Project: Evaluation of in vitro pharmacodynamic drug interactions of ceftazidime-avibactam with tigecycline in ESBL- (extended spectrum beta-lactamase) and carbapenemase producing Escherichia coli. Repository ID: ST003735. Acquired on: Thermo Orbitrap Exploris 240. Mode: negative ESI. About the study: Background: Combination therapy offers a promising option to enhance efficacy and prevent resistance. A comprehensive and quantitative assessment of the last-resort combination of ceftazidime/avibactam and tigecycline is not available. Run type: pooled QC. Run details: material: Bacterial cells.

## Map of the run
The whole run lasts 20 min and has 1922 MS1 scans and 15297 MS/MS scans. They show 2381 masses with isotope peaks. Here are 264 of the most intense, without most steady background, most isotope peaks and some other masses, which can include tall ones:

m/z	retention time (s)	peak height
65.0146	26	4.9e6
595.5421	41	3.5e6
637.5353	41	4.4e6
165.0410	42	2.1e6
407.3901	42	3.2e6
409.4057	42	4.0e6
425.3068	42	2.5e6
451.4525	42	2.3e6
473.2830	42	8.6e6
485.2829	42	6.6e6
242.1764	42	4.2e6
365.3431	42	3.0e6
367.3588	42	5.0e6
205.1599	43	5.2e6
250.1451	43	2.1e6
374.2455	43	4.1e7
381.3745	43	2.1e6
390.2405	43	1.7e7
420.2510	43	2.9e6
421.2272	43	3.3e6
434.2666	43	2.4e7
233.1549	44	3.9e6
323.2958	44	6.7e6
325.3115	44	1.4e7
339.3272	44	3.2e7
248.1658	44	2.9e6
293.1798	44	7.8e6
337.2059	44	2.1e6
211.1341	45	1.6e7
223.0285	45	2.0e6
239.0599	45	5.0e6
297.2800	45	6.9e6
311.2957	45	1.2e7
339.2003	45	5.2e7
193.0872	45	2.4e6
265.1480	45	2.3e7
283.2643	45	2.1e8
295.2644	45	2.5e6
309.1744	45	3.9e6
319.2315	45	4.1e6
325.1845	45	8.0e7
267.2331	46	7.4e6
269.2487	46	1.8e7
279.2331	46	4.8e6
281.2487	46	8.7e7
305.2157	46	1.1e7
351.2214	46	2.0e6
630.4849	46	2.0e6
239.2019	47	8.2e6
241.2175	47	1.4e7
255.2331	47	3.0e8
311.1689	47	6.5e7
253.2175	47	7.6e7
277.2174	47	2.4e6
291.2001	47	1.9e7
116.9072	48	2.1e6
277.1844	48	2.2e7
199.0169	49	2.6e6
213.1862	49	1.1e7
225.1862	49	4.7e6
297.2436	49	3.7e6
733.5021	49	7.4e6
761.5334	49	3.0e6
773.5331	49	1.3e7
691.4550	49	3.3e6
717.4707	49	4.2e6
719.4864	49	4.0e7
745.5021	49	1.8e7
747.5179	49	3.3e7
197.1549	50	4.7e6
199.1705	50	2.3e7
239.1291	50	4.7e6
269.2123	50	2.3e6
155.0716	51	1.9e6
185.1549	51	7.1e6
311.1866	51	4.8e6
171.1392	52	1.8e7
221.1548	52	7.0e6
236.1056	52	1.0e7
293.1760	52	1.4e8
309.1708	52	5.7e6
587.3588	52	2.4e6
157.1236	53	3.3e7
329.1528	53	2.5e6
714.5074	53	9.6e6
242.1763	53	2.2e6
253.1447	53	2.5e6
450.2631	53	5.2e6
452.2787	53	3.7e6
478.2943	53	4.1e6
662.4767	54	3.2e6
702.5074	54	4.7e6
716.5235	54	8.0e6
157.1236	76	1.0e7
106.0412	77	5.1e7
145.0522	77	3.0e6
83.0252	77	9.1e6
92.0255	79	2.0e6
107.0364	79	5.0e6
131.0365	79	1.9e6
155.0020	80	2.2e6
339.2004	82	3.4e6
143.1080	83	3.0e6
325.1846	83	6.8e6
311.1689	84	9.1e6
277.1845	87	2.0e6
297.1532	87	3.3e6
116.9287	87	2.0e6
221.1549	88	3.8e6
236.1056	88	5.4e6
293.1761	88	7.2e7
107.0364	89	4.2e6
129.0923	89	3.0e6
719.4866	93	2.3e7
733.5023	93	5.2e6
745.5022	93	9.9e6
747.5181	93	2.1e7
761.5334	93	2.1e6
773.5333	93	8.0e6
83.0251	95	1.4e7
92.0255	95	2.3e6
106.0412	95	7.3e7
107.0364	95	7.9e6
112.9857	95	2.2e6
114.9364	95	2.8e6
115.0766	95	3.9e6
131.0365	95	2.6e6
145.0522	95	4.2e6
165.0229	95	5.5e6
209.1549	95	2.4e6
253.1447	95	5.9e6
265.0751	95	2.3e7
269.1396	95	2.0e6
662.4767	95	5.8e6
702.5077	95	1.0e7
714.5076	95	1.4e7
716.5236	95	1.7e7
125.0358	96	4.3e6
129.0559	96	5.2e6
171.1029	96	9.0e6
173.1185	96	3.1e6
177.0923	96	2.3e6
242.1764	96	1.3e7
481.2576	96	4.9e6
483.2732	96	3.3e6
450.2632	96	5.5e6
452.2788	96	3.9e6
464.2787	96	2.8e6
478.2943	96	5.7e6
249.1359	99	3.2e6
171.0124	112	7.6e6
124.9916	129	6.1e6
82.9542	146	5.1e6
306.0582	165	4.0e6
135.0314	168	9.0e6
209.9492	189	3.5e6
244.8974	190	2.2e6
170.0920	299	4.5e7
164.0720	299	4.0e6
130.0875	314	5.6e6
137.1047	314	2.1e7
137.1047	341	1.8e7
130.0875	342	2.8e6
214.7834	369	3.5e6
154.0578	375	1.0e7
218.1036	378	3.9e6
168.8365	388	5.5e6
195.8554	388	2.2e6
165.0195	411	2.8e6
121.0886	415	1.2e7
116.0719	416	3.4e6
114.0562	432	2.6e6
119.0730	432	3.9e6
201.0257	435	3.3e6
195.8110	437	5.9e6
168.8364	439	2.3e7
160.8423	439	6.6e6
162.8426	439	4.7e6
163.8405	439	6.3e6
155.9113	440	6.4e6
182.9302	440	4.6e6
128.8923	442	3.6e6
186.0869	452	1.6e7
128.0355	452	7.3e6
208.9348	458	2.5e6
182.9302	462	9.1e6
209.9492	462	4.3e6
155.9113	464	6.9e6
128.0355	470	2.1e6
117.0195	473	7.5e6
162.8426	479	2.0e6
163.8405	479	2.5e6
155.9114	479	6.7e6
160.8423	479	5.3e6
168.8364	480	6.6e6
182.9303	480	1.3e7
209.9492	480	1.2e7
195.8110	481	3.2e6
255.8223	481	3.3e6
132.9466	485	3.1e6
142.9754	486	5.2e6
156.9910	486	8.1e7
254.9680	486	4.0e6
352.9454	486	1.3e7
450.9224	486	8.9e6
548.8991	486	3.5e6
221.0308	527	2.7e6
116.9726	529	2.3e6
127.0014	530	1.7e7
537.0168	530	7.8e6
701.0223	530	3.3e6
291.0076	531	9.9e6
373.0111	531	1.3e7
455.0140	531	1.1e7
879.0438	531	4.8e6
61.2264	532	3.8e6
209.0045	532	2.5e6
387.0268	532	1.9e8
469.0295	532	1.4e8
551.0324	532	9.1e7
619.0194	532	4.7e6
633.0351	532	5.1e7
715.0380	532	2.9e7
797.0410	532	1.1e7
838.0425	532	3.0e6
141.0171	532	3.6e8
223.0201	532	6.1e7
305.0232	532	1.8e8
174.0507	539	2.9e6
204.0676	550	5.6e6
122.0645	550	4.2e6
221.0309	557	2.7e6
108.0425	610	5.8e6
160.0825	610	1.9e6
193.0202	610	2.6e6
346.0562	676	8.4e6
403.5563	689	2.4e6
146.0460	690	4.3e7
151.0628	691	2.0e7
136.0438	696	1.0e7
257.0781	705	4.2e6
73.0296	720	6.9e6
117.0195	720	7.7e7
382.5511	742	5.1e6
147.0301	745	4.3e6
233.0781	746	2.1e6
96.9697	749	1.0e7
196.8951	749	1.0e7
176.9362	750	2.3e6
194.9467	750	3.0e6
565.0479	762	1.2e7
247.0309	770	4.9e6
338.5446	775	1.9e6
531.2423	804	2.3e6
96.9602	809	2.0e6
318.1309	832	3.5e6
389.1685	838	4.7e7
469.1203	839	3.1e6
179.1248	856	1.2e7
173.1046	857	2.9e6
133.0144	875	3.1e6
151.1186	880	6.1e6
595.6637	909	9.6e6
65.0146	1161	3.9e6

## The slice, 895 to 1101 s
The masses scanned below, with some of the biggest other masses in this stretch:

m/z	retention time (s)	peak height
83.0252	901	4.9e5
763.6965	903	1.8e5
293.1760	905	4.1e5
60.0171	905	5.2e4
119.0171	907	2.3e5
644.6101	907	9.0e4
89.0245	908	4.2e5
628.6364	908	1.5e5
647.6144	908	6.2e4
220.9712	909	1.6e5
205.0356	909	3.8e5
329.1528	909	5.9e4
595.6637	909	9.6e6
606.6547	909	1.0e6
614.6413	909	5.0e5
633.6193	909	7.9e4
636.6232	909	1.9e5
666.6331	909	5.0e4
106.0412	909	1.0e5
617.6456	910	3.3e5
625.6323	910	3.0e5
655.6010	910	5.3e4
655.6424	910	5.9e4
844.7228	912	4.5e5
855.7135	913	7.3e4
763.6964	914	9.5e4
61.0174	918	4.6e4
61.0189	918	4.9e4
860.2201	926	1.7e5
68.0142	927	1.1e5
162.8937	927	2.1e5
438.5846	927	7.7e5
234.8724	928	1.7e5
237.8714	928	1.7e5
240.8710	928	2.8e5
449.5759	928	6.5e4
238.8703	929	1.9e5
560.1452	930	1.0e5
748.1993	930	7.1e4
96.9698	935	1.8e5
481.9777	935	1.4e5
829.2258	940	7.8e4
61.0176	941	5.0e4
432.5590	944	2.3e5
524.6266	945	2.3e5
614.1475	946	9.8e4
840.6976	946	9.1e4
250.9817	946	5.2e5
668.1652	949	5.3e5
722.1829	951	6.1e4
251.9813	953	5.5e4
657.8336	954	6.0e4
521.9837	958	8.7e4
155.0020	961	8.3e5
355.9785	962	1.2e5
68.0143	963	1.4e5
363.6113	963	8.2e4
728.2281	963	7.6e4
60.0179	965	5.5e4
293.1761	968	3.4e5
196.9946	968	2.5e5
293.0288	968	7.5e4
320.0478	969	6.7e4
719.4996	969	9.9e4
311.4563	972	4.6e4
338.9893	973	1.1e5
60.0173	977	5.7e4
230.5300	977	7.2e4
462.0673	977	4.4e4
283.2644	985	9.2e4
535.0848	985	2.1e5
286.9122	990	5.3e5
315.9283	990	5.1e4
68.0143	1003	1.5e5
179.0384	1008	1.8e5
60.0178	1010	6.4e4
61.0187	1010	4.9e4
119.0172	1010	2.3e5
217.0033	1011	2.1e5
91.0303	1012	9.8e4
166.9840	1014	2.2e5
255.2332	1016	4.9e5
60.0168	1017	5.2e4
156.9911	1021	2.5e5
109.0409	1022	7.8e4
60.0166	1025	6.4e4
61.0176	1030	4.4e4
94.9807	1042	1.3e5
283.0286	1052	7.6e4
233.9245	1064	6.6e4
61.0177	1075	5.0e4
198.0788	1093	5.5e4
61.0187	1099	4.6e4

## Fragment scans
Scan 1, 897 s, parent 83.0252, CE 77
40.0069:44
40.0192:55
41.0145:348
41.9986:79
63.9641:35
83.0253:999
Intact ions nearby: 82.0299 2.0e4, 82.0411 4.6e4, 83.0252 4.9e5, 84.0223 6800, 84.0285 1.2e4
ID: C3H3N2O-; most likely C3H4N2O as [M-H]-. No structure assigned.
Structure candidates for C3H4N2O [M-H]-, most likely first:
  N-cyanoacetamide, CC(=O)NC#N, p=0.31
  not listed, p=0.69
Peak assignments:
  40.0192 = C2H2N- (HNCO lost)
  41.9986 = CNO- (C2H3N lost)
  83.0253 = precursor

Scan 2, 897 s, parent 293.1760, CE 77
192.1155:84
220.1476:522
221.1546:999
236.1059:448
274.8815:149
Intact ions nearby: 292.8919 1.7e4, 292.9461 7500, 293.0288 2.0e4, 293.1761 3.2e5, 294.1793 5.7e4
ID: Precursor ion composition C17H25O4-; no structure assigned.
Peak assignments:
  220.1476 = C14H20O2-•
  221.1546 = C14H21O2- (C3H4O2 lost)
  236.1059 = C13H16O4-•

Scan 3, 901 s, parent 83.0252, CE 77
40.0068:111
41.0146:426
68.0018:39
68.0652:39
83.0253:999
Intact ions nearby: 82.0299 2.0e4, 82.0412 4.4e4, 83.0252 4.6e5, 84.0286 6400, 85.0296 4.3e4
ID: C3H3N2O-; most likely C3H4N2O as [M-H]-. No structure assigned.
Structure candidates for C3H4N2O [M-H]-, most likely first:
  N-cyanoacetamide, CC(=O)NC#N, p=0.43
  not listed, p=0.57

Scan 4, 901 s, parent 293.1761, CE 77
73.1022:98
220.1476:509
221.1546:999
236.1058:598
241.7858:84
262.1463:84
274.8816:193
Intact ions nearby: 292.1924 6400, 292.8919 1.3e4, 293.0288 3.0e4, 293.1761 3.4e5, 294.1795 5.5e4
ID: Formula only (level 4): ion C17H25O4-; adduct uncertain.
Peak assignments:
  73.1022 = C5H13-
  220.1476 = C14H20O2-•
  221.1546 = C14H21O2- (C3H4O2 lost)
  236.1058 = C13H16O4-•

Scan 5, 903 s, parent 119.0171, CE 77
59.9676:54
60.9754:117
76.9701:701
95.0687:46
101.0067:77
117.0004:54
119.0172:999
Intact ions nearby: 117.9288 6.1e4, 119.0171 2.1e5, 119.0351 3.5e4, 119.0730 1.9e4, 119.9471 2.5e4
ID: Tentative composition C4H7O2S-. Likely class: Sulfonyls.
Peak assignments:
  60.9754 = CHOS- (C3H6O lost)
  76.9701 = CHO2S- (C3H6 lost)
  101.0067 = C4H5OS- (H2O lost)
  119.0172 = precursor

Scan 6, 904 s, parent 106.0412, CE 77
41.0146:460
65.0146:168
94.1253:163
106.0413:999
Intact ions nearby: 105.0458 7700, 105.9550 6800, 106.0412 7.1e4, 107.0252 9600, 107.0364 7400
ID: C5H4N3-; most likely C5H5N3 as [M-H]-. No structure assigned.
Peak assignments:
  65.0146 = C3HN2- (C2H3N lost)
  106.0413 = precursor

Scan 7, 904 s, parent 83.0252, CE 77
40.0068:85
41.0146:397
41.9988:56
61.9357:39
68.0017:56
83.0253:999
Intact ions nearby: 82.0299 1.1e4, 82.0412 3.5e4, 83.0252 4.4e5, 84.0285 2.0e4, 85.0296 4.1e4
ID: C3H3N2O-; most likely C3H4N2O as [M-H]-. No structure assigned.
Structure candidates for C3H4N2O [M-H]-, most likely first:
  N-cyanoacetamide, CC(=O)NC#N, p=0.43
  not listed, p=0.57
Peak assignments:
  41.9988 = CNO- (C2H3N lost)
  68.0017 = C2N2O-•
  83.0253 = precursor

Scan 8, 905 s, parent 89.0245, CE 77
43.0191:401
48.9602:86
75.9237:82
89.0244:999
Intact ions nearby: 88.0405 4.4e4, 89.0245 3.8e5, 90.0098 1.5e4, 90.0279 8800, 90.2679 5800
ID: The ion is C3H5O3-.
Peak assignments:
  43.0191 = C2H3O- (CH2O2 lost)
  89.0244 = precursor

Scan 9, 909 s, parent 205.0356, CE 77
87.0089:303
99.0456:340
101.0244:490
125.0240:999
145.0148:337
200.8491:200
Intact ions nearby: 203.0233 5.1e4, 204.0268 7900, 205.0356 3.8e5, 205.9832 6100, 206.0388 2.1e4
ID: The ion is C7H9O7-. Likely class: Carboxylic acids and derivatives.
Peak assignments:
  87.0089 = C3H3O3-
  99.0456 = C5H7O2-
  101.0244 = C4H5O3-
  125.0240 = C6H5O3- (CH4O4 lost)
  145.0148 = C5H5O5- (C2H4O2 lost)

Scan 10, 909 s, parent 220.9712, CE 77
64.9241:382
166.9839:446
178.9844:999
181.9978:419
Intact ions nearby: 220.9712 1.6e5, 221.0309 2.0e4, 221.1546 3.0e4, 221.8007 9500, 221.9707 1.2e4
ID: Likely inorganic or metal-containing ion.

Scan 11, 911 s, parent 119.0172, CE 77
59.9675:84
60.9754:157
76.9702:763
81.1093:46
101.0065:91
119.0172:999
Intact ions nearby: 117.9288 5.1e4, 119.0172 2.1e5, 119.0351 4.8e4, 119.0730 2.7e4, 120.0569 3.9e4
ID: Tentative composition C4H7O2S-. Likely class: Sulfonyls.
Peak assignments:
  60.9754 = CHOS- (C3H6O lost)
  76.9702 = CHO2S- (C3H6 lost)
  101.0065 = C4H5OS- (H2O lost)
  119.0172 = precursor

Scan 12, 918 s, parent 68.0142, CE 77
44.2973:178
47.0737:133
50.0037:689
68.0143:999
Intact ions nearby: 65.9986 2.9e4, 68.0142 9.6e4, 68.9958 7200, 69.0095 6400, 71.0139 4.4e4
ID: C3H2NO-; most likely C3H3NO as [M-H]-. No structure assigned. This scan alone may not settle the call.
Peak assignments:
  50.0037 = C3N- (H2O lost)
  68.0143 = precursor

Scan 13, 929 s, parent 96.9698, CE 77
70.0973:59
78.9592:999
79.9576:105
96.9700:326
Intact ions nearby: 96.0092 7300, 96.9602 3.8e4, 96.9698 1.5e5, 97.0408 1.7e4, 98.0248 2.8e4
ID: The ion is H2O4P-. May be an in-source fragment.
Peak assignments:
  78.9592 = O3P- (H2O lost)
  96.9700 = precursor

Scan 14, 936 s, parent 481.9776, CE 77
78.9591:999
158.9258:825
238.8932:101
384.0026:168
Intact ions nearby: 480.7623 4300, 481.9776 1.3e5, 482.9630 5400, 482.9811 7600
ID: [M-H]- of C9H16N3O14P3; best candidate, uncertain: Cytidine triphosphate, Nc1ccn(C2OC(COP(=O)(O)OP(=O)(O)OP(=O)(O)O)C(O)C2O)c(=O)n1.

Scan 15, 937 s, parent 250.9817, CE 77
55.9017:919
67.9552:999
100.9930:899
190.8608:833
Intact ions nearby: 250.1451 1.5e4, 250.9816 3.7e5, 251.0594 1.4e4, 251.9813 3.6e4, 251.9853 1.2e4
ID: Likely inorganic or metal-containing ion.

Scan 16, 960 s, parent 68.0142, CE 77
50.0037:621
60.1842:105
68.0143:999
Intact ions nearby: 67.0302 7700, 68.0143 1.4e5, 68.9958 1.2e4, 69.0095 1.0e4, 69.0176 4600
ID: C3H2NO-; most likely C3H3NO as [M-H]-. No structure assigned. This scan alone may not settle the call.
Structure candidates for C3H3NO [M-H]-, most likely first:
  Propiolamide, C#CC(N)=O, p=0.07
  2-aminocycloprop-2-en-1-one, Nc1cc1=O, p=0.03
  ON=c1cc1 (in silico), p=0.03
  Acetyl cyanide, CC(=O)C#N, p=0.03
  not listed, p=0.84
Peak assignments:
  50.0037 = C3N- (H2O lost)
  68.0143 = precursor

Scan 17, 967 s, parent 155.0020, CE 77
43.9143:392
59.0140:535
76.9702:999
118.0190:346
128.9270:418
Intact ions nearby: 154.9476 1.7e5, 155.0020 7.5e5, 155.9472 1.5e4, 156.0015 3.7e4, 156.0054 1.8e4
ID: The ion is C3H7O5S-.
Structure candidates for C3H8O5S [M-H]-, most likely first:
  methyl 2,2-dihydroxyethanesulfonate, COS(=O)(=O)CC(O)O, p=0.08
  2-hydroxypropan-2-yl hydrogen sulfate, CC(C)(O)OS(=O)(=O)O, p=0.04
  not listed, p=0.88
Peak assignments:
  59.0140 = C2H3O2- (CH4O3S lost)
  76.9702 = CHO2S- (C2H6O3 lost)

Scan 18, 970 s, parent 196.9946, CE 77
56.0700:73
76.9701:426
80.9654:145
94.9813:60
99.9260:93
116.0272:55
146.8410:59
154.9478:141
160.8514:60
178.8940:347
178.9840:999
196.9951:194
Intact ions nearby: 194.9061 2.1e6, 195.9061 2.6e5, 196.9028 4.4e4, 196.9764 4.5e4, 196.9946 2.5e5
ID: Likely inorganic or metal-containing ion.

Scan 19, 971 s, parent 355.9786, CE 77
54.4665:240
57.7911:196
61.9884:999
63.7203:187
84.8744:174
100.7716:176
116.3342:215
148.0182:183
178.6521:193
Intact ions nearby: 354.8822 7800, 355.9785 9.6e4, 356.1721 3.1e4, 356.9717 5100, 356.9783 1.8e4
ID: Tentative composition C9H11ClN3O6S2-. Some main peaks are unassigned, so the spectrum may be mixed.

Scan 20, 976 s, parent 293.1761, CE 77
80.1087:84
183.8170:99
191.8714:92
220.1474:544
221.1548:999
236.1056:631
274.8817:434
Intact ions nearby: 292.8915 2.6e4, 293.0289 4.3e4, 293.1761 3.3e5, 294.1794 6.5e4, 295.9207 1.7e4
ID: Formula candidates: C17H25O4-, score 0.83.

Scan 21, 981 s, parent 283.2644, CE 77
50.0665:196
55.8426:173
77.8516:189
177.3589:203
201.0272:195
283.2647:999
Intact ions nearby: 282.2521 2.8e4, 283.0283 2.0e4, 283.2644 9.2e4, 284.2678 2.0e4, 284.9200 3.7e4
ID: The ion is C18H35O2-. This scan alone may not settle the call.

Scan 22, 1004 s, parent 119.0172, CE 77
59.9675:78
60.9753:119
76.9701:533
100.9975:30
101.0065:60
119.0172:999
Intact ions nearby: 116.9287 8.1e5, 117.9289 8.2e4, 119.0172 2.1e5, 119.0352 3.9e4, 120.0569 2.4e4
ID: Tentative composition C4H7O2S-.
Peak assignments:
  60.9753 = CHOS- (C3H6O lost)
  76.9701 = CHO2S- (C3H6 lost)
  101.0065 = C4H5OS- (H2O lost)
  119.0172 = precursor

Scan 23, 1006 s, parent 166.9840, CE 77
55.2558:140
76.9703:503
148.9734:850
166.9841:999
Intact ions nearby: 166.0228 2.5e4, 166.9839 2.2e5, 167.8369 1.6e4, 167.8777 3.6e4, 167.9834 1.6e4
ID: Likely inorganic or metal-containing ion.

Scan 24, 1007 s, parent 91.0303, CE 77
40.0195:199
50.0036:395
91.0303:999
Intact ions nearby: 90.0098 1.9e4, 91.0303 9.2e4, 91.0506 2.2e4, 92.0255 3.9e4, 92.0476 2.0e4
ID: The ion is C5H3N2-. This scan alone may not settle the call.
Peak assignments:
  50.0036 = C3N- (C2H3N lost)
  91.0303 = precursor

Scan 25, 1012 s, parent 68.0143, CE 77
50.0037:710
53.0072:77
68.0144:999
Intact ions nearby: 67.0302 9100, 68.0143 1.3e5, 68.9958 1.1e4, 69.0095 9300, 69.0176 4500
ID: C3H2NO-; most likely C3H3NO as [M-H]-. No structure assigned. This scan alone may not settle the call.
Peak assignments:
  50.0037 = C3N- (H2O lost)
  68.0144 = precursor

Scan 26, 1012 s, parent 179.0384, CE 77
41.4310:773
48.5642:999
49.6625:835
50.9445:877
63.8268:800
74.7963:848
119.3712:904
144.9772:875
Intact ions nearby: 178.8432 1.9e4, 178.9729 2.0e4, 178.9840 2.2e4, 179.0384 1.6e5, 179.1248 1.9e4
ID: Tentative composition C6H11O4S-. This scan alone may not settle the call. Some main peaks are unassigned, so the spectrum may be mixed.

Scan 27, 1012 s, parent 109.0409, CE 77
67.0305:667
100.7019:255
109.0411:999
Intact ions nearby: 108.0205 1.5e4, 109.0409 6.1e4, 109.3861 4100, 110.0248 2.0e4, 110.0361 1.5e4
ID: C5H5N2O-; most likely C5H6N2O as [M-H]-. No structure assigned. This scan alone may not settle the call.
Structure candidates for C5H6N2O [M-H]-, most likely first:
  1-Acetylimidazole, CC(=O)n1ccnc1, p=0.14
  1-(2H-imidazol-2-yl)ethanone, CC(=O)C1N=CC=N1, p=0.06
  N-[(Z)-2-cyanoethenyl]acetamide, CC(=O)NC=CC#N, p=0.04
  1-(1H-pyrazol-5-yl)ethanone, CC(=O)c1ccn[nH]1, p=0.04
  1-(1H-imidazol-5-yl)ethenol, C=C(O)c1cnc[nH]1, p=0.03
  not listed, p=0.69
Peak assignments:
  67.0305 = C3H3N2- (C2H2O lost)
  109.0411 = precursor

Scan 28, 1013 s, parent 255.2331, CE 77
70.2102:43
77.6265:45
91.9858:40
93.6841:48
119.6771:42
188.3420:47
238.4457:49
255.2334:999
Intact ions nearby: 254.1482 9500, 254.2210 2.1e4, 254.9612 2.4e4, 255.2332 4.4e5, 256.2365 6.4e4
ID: Tentative composition C16H31O2-. This scan alone may not settle the call.

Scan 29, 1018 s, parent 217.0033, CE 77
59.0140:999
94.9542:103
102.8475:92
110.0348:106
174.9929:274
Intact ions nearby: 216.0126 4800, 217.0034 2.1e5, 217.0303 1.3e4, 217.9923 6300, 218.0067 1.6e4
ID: Mass differences fit C2H2O to 174.9929. Formula candidates: C4H11O6P2-, score 0.23.

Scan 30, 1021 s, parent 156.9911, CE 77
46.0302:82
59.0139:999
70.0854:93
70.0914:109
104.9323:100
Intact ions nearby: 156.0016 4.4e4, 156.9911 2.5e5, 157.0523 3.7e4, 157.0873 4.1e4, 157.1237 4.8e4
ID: Mass differences fit H3PO4 to 59.0139.

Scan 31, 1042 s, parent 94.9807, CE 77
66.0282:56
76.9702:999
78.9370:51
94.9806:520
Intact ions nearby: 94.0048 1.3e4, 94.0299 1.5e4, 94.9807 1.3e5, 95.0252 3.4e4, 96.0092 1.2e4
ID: The ion is CH3O3S-.
Structure candidates for CH4O3S [M-H]-, most likely first:
  Methanesulfonic acid, CS(=O)(=O)O, p=0.28
  C=S(=O)(O)O, p=0.04
  not listed, p=0.68
Peak assignments:
  76.9702 = CHO2S- (H2O lost)
  94.9806 = precursor

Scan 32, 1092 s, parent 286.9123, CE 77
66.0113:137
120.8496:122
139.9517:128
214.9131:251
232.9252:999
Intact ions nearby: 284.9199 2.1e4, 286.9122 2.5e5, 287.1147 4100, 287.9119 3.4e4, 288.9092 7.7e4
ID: Likely inorganic or metal-containing ion.

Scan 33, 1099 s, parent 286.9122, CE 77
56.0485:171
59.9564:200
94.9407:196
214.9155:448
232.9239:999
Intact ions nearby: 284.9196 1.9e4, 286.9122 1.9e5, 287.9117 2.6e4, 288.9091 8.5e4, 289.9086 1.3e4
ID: Likely inorganic or metal-containing ion.

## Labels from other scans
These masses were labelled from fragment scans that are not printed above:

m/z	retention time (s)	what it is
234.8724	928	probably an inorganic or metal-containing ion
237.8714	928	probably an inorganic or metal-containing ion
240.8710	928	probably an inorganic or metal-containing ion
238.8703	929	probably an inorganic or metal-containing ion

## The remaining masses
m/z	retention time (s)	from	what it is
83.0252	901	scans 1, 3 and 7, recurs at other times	probably C3H4N2O [M-H]- (perhaps background, or a peak's tail)
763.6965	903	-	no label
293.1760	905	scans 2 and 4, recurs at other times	C17H25O4- (perhaps background, or a peak's tail)
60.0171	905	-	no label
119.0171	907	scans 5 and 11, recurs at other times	tentatively C4H7O2S- (perhaps background, or a peak's tail)
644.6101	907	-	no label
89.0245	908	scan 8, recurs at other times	C3H5O3- (perhaps background, or a peak's tail)
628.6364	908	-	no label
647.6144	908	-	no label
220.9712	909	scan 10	probably an inorganic or metal-containing ion
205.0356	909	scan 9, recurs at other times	C7H9O7- (perhaps background, or a peak's tail)
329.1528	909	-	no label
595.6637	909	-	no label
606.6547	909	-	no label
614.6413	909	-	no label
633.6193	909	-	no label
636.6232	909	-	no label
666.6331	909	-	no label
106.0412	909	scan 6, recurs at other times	probably C5H5N3 [M-H]- (perhaps background, or a peak's tail)
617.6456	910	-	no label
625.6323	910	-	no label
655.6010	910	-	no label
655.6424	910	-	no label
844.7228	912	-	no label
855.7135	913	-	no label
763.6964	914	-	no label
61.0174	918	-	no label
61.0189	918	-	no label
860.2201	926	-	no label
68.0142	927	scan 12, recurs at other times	probably C3H3NO [M-H]- (perhaps background, or a peak's tail)
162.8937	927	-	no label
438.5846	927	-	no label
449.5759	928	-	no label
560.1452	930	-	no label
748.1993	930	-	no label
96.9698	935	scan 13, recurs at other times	probably H2O4P- (perhaps background, or a peak's tail)
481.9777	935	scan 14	tentatively Cytidine triphosphate, C9H16N3O14P3 [M-H]-
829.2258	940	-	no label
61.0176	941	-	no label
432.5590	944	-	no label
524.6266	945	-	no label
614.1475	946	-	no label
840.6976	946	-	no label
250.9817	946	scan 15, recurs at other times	probably an inorganic or metal-containing ion (perhaps background, or a peak's tail)
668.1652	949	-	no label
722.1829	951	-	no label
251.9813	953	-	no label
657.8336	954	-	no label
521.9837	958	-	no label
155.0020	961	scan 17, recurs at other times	C3H7O5S- (perhaps background, or a peak's tail)
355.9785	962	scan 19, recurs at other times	tentatively C9H11ClN3O6S2- (the spectrum may be mixed) (perhaps background, or a peak's tail)
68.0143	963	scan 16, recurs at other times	probably C3H3NO [M-H]- (perhaps background, or a peak's tail)
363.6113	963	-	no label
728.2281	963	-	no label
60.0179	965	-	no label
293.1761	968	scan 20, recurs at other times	no label (perhaps background, or a peak's tail)
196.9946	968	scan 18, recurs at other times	probably an inorganic or metal-containing ion (perhaps background, or a peak's tail)
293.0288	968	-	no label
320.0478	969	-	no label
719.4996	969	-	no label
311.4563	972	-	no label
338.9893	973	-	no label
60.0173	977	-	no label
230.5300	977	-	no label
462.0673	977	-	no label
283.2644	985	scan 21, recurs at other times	probably C18H35O2- (perhaps background, or a peak's tail)
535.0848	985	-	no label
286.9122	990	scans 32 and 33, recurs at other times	probably an inorganic or metal-containing ion (perhaps background, or a peak's tail)
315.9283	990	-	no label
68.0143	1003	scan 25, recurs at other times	probably C3H3NO [M-H]- (perhaps background, or a peak's tail)
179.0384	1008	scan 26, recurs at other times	tentatively C6H11O4S- (the spectrum may be mixed) (perhaps background, or a peak's tail)
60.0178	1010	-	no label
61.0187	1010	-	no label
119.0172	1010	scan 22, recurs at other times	tentatively C4H7O2S- (perhaps background, or a peak's tail)
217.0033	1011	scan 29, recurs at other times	no label (perhaps background, or a peak's tail)
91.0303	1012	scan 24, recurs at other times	probably C5H3N2- (perhaps background, or a peak's tail)
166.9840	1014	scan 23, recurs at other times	probably an inorganic or metal-containing ion (perhaps background, or a peak's tail)
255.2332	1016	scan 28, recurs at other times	tentatively C16H31O2- (perhaps background, or a peak's tail)
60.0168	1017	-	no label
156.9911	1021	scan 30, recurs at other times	no label (perhaps background, or a peak's tail)
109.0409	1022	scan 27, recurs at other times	probably C5H6N2O [M-H]- (perhaps background, or a peak's tail)
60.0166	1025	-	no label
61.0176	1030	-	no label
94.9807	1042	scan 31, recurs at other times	CH3O3S- (perhaps background, or a peak's tail)
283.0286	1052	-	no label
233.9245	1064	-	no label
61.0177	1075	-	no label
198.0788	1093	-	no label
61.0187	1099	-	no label